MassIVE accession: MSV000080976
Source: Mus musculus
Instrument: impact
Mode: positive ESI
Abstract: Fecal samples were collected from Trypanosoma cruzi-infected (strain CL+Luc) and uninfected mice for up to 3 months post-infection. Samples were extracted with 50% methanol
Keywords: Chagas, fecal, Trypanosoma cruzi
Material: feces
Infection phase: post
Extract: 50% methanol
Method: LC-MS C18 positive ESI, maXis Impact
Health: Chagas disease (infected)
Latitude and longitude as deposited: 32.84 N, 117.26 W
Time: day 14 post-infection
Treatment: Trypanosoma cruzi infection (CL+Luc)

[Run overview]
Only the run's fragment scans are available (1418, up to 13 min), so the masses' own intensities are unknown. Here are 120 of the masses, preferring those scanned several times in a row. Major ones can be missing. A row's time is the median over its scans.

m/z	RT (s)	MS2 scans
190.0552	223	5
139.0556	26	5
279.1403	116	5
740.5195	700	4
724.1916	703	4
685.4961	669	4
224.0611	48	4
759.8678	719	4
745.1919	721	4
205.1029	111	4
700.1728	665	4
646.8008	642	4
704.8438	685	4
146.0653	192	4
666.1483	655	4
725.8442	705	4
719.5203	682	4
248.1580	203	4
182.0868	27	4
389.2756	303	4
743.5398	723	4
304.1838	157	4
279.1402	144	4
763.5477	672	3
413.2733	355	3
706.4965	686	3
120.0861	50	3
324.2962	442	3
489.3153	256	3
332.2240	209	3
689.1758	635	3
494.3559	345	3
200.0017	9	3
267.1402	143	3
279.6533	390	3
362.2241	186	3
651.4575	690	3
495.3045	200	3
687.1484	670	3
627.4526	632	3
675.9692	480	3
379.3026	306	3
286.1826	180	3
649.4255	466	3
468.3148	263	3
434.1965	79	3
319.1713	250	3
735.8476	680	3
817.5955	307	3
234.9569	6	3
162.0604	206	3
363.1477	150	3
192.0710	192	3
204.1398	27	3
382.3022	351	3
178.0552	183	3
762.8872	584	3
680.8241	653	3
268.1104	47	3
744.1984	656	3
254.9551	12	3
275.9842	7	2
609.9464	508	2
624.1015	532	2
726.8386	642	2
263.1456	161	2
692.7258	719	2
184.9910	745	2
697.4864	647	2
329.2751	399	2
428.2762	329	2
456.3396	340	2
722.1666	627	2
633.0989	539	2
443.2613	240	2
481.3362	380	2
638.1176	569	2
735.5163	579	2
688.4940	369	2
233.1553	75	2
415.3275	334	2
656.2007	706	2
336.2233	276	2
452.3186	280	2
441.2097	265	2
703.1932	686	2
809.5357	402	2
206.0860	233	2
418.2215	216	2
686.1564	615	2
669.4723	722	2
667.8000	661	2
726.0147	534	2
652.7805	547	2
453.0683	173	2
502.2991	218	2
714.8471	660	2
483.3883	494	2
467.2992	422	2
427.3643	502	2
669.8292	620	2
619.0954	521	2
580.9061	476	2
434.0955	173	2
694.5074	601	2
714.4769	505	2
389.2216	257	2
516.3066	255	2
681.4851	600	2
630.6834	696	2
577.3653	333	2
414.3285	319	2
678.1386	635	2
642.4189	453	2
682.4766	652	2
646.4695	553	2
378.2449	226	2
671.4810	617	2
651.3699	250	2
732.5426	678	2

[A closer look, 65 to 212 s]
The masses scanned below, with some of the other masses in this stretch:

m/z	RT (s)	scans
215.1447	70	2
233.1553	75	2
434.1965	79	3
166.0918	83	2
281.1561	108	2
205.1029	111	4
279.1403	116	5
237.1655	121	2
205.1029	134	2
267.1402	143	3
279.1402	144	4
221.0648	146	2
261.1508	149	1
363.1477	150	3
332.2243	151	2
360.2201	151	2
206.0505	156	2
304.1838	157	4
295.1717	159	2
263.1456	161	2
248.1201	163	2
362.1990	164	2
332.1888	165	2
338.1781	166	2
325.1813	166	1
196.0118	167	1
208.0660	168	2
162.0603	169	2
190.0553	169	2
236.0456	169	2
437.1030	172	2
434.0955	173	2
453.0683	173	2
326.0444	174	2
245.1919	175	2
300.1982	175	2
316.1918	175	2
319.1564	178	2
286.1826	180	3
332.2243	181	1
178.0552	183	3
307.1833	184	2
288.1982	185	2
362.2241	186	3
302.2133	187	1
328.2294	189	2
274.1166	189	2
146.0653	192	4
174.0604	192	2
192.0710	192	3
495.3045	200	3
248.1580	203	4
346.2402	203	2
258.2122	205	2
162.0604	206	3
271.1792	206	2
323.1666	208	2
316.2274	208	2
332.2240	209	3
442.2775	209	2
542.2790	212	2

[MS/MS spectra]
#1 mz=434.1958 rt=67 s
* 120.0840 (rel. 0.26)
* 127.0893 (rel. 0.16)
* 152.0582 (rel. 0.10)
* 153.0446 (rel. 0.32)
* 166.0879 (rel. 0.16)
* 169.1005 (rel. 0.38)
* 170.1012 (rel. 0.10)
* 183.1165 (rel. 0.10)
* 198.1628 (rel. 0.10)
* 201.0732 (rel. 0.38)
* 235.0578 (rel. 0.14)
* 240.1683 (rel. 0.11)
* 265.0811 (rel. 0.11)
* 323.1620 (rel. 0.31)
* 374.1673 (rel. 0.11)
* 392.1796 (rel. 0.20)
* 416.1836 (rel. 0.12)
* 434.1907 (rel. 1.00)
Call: Precursor loses H2O to 416.1836. Formula candidates: C22H29FN3O3S+, score 0.11.

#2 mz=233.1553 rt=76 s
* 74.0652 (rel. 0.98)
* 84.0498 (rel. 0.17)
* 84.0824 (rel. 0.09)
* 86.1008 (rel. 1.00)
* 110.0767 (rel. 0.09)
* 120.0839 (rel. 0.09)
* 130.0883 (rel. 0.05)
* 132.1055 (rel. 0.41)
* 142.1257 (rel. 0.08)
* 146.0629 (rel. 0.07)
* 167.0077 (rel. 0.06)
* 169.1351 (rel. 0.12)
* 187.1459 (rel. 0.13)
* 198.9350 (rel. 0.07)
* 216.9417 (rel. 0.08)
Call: Fragments with one fitting formula: 84.0824 C5H10N+.

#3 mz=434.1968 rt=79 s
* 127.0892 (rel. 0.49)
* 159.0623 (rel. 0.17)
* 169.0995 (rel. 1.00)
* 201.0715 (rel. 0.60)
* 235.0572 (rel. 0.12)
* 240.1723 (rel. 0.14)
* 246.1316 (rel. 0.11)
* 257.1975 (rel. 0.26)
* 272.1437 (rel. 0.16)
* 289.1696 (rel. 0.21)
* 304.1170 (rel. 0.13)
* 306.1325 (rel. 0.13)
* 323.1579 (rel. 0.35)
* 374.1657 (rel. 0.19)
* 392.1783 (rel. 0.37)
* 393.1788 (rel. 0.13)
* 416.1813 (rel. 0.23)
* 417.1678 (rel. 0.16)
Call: Precursor loses C6H10O5 to 272.1437.

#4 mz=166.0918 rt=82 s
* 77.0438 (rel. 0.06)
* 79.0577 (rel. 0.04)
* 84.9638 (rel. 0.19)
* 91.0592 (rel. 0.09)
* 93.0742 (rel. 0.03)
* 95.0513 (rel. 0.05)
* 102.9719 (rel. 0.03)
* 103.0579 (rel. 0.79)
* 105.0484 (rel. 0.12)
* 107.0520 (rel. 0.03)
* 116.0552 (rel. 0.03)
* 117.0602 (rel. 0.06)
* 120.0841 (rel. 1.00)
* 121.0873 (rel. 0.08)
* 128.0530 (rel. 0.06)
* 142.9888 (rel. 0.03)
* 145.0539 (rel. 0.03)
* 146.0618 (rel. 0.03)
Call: Formula candidates: C6H16NO2S+, score 0.32.

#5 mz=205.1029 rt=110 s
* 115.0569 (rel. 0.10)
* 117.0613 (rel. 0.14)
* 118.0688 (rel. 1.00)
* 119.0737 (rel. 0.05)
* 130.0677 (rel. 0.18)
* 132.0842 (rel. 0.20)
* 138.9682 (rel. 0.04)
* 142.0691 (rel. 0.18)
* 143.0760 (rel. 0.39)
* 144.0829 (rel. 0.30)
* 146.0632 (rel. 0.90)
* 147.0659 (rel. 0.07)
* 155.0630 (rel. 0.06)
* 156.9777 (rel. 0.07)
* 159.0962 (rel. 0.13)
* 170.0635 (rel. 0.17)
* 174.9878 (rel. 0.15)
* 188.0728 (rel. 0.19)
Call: Precursor loses CH2O2 to 159.0962. Formula candidates: C8H17N2O2S+, score 0.56. Top candidate: [M+H]+ of C8H16N2O2S. Assuming C8H17N2O2S+: peaks explained: 170.0635 C8H12NOS+, 159.0962 C7H15N2S+, 146.0632 C6H12NOS+, 142.0691 C7H12NS+, 132.0842 C6H14NS+, 118.0688 C5H12NS+, 115.0569 C6H11S+.

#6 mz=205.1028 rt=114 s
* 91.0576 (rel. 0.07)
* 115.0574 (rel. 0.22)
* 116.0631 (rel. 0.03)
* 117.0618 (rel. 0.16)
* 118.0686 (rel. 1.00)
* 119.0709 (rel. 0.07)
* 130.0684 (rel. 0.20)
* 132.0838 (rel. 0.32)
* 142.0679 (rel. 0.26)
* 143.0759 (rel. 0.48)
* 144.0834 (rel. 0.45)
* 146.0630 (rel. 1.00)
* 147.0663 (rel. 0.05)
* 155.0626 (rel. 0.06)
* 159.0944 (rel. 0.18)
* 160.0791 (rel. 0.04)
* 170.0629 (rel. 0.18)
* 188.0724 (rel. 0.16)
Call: Formula candidates: C8H17N2O2S+, score 0.63. Top candidate: [M+H]+ of C8H16N2O2S. Assuming C8H17N2O2S+: fragment formulas: 170.0629 C8H12NOS+, 146.0630 C6H12NOS+, 142.0679 C7H12NS+, 132.0838 C6H14NS+, 130.0684 C6H12NS+, 118.0686 C5H12NS+, 115.0574 C6H11S+, 91.0576 C4H11S+.

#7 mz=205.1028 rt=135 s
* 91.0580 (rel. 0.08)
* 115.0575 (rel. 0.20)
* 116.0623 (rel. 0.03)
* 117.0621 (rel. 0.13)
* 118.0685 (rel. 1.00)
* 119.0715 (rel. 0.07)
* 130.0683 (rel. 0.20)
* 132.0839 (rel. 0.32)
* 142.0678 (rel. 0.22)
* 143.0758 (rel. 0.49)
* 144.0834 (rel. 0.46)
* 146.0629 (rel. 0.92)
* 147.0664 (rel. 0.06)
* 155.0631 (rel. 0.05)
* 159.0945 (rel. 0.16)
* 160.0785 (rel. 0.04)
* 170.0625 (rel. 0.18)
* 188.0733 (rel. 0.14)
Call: Formula candidates: C8H17N2O2S+, score 0.62. Top candidate: [M+H]+ of C8H16N2O2S. Assuming C8H17N2O2S+: assigned product ions: 146.0629 C6H12NOS+, 142.0678 C7H12NS+, 132.0839 C6H14NS+, 130.0683 C6H12NS+, 118.0685 C5H12NS+, 115.0575 C6H11S+, 91.0580 C4H11S+.

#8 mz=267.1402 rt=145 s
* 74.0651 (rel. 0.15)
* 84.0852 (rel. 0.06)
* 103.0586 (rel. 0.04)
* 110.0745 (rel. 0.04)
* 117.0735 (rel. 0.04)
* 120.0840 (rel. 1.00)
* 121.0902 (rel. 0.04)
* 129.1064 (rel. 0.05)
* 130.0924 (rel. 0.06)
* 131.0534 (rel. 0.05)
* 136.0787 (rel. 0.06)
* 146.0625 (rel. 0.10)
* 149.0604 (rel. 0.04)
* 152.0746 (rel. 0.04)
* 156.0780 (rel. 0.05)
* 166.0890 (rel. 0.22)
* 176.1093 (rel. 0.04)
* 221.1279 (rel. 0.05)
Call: Best ion formula, uncertain: C18H19O2+. The call may need more than this one scan. Some main peaks are unassigned, so the spectrum may be mixed.

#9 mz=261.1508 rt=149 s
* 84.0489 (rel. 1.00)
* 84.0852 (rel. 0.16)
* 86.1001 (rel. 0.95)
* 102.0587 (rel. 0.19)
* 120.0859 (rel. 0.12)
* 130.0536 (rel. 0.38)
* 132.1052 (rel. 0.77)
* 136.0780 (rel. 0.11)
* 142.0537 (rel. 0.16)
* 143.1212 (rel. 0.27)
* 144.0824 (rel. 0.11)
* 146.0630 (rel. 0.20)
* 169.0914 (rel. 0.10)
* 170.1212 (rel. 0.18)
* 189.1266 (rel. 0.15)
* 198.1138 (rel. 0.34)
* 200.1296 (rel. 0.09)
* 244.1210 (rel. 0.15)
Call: Unassigned.

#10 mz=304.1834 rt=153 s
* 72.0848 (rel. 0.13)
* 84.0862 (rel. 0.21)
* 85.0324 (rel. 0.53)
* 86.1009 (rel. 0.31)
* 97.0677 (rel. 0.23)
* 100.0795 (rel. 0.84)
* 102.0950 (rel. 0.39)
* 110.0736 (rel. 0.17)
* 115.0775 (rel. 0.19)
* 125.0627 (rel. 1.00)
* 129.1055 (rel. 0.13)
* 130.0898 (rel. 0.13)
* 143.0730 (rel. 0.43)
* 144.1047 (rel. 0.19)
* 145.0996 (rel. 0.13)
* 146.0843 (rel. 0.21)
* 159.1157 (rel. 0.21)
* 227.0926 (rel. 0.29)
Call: Fragments with one fitting formula: 115.0775 C6H11O2+.

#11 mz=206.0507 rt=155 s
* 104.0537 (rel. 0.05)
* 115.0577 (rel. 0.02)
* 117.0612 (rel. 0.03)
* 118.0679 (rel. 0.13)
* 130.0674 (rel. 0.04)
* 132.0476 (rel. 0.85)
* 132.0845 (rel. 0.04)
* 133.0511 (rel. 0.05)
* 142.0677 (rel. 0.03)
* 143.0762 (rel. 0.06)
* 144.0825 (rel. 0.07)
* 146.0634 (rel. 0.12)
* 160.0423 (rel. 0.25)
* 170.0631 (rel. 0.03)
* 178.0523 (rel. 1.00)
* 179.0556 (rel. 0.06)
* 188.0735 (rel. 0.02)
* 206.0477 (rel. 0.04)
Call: Best ion formula, uncertain: C7H12NO4S+. A better scan would help confirm this. (p = 0.71).
Peak formulas, by exact mass: m/z 104.0537 C4H10NS+; m/z 118.0679 C5H12NS+ (loss of C2O4); m/z 132.0476 C5H10NOS+ (loss of C2H2O3); m/z 160.0423 C6H10NO2S+ (loss of CH2O2); m/z 206.0477 precursor

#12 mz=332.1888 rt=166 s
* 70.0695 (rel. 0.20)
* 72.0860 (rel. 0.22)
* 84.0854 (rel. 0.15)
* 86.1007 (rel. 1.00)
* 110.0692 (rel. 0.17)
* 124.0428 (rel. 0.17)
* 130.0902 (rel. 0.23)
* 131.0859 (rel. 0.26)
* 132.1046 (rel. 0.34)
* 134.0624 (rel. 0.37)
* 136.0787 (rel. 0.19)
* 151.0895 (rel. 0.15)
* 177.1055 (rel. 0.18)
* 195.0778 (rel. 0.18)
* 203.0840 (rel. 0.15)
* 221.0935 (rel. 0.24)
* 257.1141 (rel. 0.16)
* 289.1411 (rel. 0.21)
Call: Best ion formula, uncertain: C19H26NO4+. A better scan would help confirm this. Some main peaks are unassigned, so the spectrum may be mixed.

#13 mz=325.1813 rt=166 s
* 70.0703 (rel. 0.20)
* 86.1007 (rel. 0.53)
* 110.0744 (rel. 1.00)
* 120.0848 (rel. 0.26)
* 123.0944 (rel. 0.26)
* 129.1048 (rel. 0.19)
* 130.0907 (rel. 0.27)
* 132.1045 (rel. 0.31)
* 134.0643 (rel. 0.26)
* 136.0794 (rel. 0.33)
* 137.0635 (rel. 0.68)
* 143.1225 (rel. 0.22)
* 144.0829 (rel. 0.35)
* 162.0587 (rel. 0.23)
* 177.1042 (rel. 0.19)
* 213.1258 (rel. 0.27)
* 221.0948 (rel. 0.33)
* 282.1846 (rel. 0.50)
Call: Unassigned.

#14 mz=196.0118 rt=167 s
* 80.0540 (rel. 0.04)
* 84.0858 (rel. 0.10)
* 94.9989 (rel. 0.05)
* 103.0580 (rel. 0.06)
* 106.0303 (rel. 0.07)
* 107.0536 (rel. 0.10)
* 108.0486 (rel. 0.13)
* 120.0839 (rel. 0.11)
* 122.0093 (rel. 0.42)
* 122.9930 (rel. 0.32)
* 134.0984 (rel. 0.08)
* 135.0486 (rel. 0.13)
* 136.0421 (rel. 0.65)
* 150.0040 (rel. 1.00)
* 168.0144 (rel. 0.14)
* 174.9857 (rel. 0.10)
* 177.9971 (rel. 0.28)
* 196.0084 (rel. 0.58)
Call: Formula candidates: C5H10NO3S2+, score 0.65. Top candidate: [M+H]+ of C5H9NO3S2. Assuming C5H10NO3S2+: peaks explained: 168.0144 C4H10NO2S2+, 150.0040 C4H8NOS2+, 136.0421 C4H10NO2S+, 122.9930 C3H7OS2+, 122.0093 C3H8NS2+, 108.0486 C3H10NOS+, 94.9989 C2H7S2+.

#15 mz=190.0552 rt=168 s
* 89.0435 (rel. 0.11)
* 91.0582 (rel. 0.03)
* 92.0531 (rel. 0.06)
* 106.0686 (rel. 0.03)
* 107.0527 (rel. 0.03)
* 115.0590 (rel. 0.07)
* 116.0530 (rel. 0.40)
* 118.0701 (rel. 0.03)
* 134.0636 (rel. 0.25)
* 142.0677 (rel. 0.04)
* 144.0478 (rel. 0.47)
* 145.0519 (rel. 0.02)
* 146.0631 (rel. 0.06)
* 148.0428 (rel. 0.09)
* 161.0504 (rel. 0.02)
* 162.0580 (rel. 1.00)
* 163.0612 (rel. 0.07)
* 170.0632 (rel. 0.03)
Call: Reads as metal adduct ion. (p = 0.68)

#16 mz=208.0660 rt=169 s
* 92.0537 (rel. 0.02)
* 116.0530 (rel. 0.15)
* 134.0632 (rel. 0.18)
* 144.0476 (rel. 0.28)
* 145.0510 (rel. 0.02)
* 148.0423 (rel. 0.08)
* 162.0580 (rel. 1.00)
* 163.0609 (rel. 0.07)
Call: Likely formula C7H13NO4S ([M+H]+, ion C7H14NO4S+). (p = 0.83). Likely class: Carboxylic acids and derivatives.
Peak formulas, by exact mass: m/z 116.0530 C5H10NS+ (loss of C2H4O4); m/z 134.0632 C5H12NOS+ (loss of C2H2O3); m/z 144.0476 C6H10NOS+ (loss of CH2O2 + H2O); m/z 148.0423 C5H10NO2S+ (loss of C2H4O2); m/z 162.0580 C6H12NO2S+ (loss of CH2O2)

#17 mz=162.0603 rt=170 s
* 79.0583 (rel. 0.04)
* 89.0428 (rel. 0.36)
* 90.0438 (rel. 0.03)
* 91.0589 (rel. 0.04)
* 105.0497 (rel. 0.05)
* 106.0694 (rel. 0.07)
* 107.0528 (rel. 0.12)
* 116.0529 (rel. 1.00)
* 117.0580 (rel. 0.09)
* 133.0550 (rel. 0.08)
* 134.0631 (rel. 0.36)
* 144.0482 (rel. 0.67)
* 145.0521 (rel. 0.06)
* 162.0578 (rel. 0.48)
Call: Best ion formula, uncertain: C6H12NO2S+. A better scan would help confirm this. (p = 0.55).
Peak formulas, by exact mass: m/z 89.0428 C4H9S+ (loss of C2H3NO2); m/z 106.0694 C4H12NS+ (loss of C2O2); m/z 107.0528 C4H11OS+ (loss of C2HNO); m/z 116.0529 C5H10NS+ (loss of CH2O2); m/z 134.0631 C5H12NOS+ (loss of CO); m/z 144.0482 C6H10NOS+ (loss of H2O); m/z 162.0578 precursor

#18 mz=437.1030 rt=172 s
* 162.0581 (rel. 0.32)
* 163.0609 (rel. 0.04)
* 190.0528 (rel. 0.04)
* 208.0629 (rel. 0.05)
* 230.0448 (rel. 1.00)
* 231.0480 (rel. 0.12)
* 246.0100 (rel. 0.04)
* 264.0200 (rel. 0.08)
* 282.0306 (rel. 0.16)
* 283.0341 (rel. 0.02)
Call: Best ion formula, uncertain: C20H18N2NaO8+. (p = 0.87).
Peak formulas, by exact mass: m/z 190.0528 C10H8NO3+; m/z 208.0629 C10H10NO4+

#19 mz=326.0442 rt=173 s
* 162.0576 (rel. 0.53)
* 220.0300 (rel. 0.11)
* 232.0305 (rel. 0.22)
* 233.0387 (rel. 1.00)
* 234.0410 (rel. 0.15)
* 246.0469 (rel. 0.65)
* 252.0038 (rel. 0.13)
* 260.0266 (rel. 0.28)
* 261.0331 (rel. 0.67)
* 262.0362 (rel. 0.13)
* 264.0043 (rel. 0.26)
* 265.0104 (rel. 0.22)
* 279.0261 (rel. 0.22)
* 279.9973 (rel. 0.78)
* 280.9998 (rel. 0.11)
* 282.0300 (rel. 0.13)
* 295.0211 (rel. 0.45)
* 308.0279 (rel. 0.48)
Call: Reads as metal adduct ion. (p = 0.56)

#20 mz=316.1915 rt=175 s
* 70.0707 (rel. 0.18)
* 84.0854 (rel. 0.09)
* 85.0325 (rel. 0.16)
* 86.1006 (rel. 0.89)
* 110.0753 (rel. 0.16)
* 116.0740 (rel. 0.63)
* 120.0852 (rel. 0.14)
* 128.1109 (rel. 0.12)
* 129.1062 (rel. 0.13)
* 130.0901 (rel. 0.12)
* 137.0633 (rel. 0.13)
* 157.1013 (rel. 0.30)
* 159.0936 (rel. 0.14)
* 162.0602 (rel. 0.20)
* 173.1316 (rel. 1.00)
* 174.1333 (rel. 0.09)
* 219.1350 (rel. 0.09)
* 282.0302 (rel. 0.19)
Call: Best ion formula, uncertain: C14H26N3O5+. A better scan would help confirm this. Some main peaks are unassigned, so the spectrum may be mixed.

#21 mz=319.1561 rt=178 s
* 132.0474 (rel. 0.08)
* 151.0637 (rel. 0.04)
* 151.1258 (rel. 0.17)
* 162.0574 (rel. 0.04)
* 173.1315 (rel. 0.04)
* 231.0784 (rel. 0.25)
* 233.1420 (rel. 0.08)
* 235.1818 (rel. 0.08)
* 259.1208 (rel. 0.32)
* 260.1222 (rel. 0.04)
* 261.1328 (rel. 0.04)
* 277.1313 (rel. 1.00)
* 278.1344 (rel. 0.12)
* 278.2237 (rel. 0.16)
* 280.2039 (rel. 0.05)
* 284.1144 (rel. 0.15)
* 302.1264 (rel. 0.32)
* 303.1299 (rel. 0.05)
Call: Best ion formula, uncertain: C14H19N6O3+. A better scan would help confirm this. (p = 0.59).
Peak formulas, by exact mass: m/z 231.0784 C12H11N2O3+ (loss of C2H8N4); m/z 233.1420 C12H17N4O+ (loss of C2H2N2O2); m/z 259.1208 C13H15N4O2+ (loss of CH4N2O); m/z 277.1313 C13H17N4O3+ (loss of CH2N2); m/z 284.1144 C14H14N5O2+ (loss of H2O + NH3); m/z 302.1264 C14H16N5O3+ (loss of NH3)

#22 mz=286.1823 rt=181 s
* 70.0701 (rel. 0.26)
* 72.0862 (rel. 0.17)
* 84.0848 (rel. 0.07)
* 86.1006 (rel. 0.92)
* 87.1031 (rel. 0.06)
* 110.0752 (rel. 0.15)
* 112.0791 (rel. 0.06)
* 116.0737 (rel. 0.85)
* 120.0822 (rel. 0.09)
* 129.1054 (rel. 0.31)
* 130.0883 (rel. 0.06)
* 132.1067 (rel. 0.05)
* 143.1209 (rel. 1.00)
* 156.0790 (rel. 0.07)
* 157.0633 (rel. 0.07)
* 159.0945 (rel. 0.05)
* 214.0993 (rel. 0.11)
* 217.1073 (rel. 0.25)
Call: Fragments with one fitting formula: 130.0883 C6H12NO2+, 120.0822 C8H10N+.

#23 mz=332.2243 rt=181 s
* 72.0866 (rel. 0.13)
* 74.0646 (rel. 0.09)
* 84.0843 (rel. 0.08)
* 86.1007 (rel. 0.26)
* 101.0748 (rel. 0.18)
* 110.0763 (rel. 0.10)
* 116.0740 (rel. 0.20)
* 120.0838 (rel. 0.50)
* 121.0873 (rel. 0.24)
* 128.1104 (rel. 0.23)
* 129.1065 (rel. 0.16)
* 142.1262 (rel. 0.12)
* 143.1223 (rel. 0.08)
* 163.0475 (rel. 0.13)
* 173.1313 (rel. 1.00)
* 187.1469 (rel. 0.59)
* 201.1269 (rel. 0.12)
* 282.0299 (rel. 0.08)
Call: Best ion formula, uncertain: C20H30NO3+. The call may need more than this one scan.

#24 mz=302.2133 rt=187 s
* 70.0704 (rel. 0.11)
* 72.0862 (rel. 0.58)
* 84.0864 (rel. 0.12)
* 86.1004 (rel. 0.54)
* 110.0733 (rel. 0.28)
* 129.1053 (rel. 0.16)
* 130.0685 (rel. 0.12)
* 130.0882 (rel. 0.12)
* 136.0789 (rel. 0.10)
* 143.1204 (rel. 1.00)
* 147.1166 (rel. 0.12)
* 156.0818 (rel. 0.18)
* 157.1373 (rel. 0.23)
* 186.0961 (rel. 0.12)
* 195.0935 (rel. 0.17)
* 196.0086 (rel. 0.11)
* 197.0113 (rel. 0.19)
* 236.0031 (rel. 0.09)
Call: Fragments with one fitting formula: 156.0818 C11H10N+, 130.0882 C6H12NO2+.

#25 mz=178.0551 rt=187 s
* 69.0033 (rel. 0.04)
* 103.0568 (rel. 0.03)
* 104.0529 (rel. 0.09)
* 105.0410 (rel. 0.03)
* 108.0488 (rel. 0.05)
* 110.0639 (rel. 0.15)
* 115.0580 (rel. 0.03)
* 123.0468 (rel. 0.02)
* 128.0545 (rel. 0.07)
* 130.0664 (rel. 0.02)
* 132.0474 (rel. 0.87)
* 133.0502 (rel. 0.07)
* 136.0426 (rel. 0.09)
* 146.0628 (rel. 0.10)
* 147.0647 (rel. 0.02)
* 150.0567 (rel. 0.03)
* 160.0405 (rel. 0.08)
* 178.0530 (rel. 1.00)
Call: Best ion formula, uncertain: C6H12NO3S+. (p = 0.75).
Peak formulas, by exact mass: m/z 104.0529 C4H10NS+ (loss of C2H2O3); m/z 108.0488 C3H10NOS+ (loss of C3H2O2); m/z 132.0474 C5H10NOS+ (loss of CH2O2); m/z 136.0426 C4H10NO2S+ (loss of C2H2O); m/z 178.0530 precursor

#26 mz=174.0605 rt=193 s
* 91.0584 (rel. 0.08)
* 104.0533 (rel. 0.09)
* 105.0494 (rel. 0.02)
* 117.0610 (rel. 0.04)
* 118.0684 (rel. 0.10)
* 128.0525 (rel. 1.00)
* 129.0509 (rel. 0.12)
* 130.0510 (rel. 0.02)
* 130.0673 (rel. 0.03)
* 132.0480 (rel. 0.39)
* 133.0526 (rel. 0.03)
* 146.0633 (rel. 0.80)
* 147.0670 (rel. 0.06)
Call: Formula candidates: C7H12NO2S+, score 0.73. Assuming C7H12NO2S+: peaks explained: 146.0633 C6H12NOS+, 132.0480 C5H10NOS+, 128.0525 C6H10NS+, 118.0684 C5H12NS+, 104.0533 C4H10NS+, 91.0584 C4H11S+.

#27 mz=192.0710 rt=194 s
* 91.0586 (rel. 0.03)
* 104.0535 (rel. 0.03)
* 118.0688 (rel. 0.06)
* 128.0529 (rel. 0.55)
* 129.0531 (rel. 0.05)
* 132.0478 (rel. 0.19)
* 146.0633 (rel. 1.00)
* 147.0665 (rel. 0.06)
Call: Tentatively N-acetyl-dl-methionine, CSCCC(NC(C)=O)C(=O)O (C7H13NO3S, [M+H]+). (p = 0.52). Likely class: Carboxylic acids and derivatives.
Possible structures for C7H13NO3S [M+H]+ (probability): N-acetyl-dl-methionine, CSCCC(NC(C)=O)C(=O)O 0.52; CC(=O)CNC(CCS)C(=O)O 0.05; none of these 0.43
Peak formulas, by exact mass: m/z 118.0688 C5H12NS+ (loss of C2H2O3); m/z 128.0529 C6H10NS+ (loss of CH2O2 + H2O); m/z 132.0478 C5H10NOS+ (loss of C2H4O2); m/z 146.0633 C6H12NOS+ (loss of CH2O2)

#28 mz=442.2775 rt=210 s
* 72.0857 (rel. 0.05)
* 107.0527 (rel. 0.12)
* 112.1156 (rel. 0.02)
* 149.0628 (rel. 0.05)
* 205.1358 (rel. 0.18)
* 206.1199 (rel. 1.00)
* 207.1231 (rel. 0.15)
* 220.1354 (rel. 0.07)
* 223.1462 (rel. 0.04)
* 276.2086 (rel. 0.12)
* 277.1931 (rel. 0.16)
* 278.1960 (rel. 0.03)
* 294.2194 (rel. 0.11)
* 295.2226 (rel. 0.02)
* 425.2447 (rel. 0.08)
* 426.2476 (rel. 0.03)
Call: Likely formula C25H35N3O4 ([M+H]+, ion C25H36N3O4+). (p = 0.88). Likely class: Phenols.
Possible structures for C25H35N3O4 [M+H]+ (probability): NCCCCN(CCCNC(=O)CCc1ccc(O)cc1)C(=O)CCc1ccc(O)cc1 (in silico) 0.11; O=C(CCc1ccc(O)cc1)NCCCCNCCCNC(=O)CCc1ccc(O)cc1 (in silico) 0.05; none of these 0.84
Peak formulas, by exact mass: m/z 205.1358 C12H17N2O+; m/z 206.1199 C12H16NO2+; m/z 220.1354 C13H18NO2+; m/z 223.1462 C12H19N2O2+; m/z 276.2086 C16H26N3O+; m/z 277.1931 C16H25N2O2+; m/z 294.2194 C16H28N3O2+; m/z 425.2447 C25H33N2O4+ (loss of NH3)

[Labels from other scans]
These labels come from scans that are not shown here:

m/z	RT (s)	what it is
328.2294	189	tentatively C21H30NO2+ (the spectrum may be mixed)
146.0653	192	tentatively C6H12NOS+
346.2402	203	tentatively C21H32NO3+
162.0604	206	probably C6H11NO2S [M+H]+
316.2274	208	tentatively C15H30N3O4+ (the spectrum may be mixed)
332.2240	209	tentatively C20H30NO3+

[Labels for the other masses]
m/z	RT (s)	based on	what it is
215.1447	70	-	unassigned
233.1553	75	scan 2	unassigned
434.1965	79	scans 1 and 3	unassigned
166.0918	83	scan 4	unassigned
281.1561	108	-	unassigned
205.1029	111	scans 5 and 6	unassigned
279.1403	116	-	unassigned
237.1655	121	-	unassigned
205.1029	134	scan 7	unassigned
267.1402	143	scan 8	tentatively C18H19O2+ (the spectrum may be mixed)
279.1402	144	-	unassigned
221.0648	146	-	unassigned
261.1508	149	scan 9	unassigned
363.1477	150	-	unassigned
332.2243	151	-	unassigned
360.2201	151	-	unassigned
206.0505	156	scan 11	tentatively C7H12NO4S+
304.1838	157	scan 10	unassigned
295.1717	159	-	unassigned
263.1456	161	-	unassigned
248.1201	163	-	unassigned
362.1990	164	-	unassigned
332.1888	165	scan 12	tentatively C19H26NO4+ (the spectrum may be mixed)
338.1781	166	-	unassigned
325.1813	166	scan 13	unassigned
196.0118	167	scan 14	unassigned
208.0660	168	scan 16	probably C7H13NO4S [M+H]+
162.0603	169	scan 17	tentatively C6H12NO2S+
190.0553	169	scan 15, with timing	probably [M+H-H2O]+ of the molecule that gives 208.0660 (C7H13NO4S)
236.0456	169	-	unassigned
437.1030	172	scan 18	tentatively C20H18N2NaO8+
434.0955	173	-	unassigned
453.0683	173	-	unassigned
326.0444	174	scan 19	probably a metal adduct ion
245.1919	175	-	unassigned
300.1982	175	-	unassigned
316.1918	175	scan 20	tentatively C14H26N3O5+ (the spectrum may be mixed)
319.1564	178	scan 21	tentatively C14H19N6O3+
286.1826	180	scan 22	unassigned
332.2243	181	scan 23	tentatively C20H30NO3+
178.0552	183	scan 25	tentatively C6H12NO3S+
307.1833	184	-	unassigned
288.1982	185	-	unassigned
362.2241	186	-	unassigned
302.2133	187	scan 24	unassigned
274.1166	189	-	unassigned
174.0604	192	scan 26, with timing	probably [M+H-H2O]+ of the molecule that gives 192.0710 (tentatively N-acetyl-dl-methionine)
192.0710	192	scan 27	tentatively N-acetyl-dl-methionine, C7H13NO3S [M+H]+
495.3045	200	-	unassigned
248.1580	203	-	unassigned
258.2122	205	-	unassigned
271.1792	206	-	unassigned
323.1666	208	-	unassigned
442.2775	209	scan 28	probably C25H35N3O4 [M+H]+
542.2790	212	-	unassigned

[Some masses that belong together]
- At 168 s, 2 masses probably come from one molecule, C7H13NO4S: 208.0660 [M+H]+ and 190.0553 [M+H-H2O]+.
- At 192 s, 2 masses probably come from one molecule, tentatively N-acetyl-dl-methionine (C7H13NO3S): 192.0710 [M+H]+ and 174.0604 [M+H-H2O]+.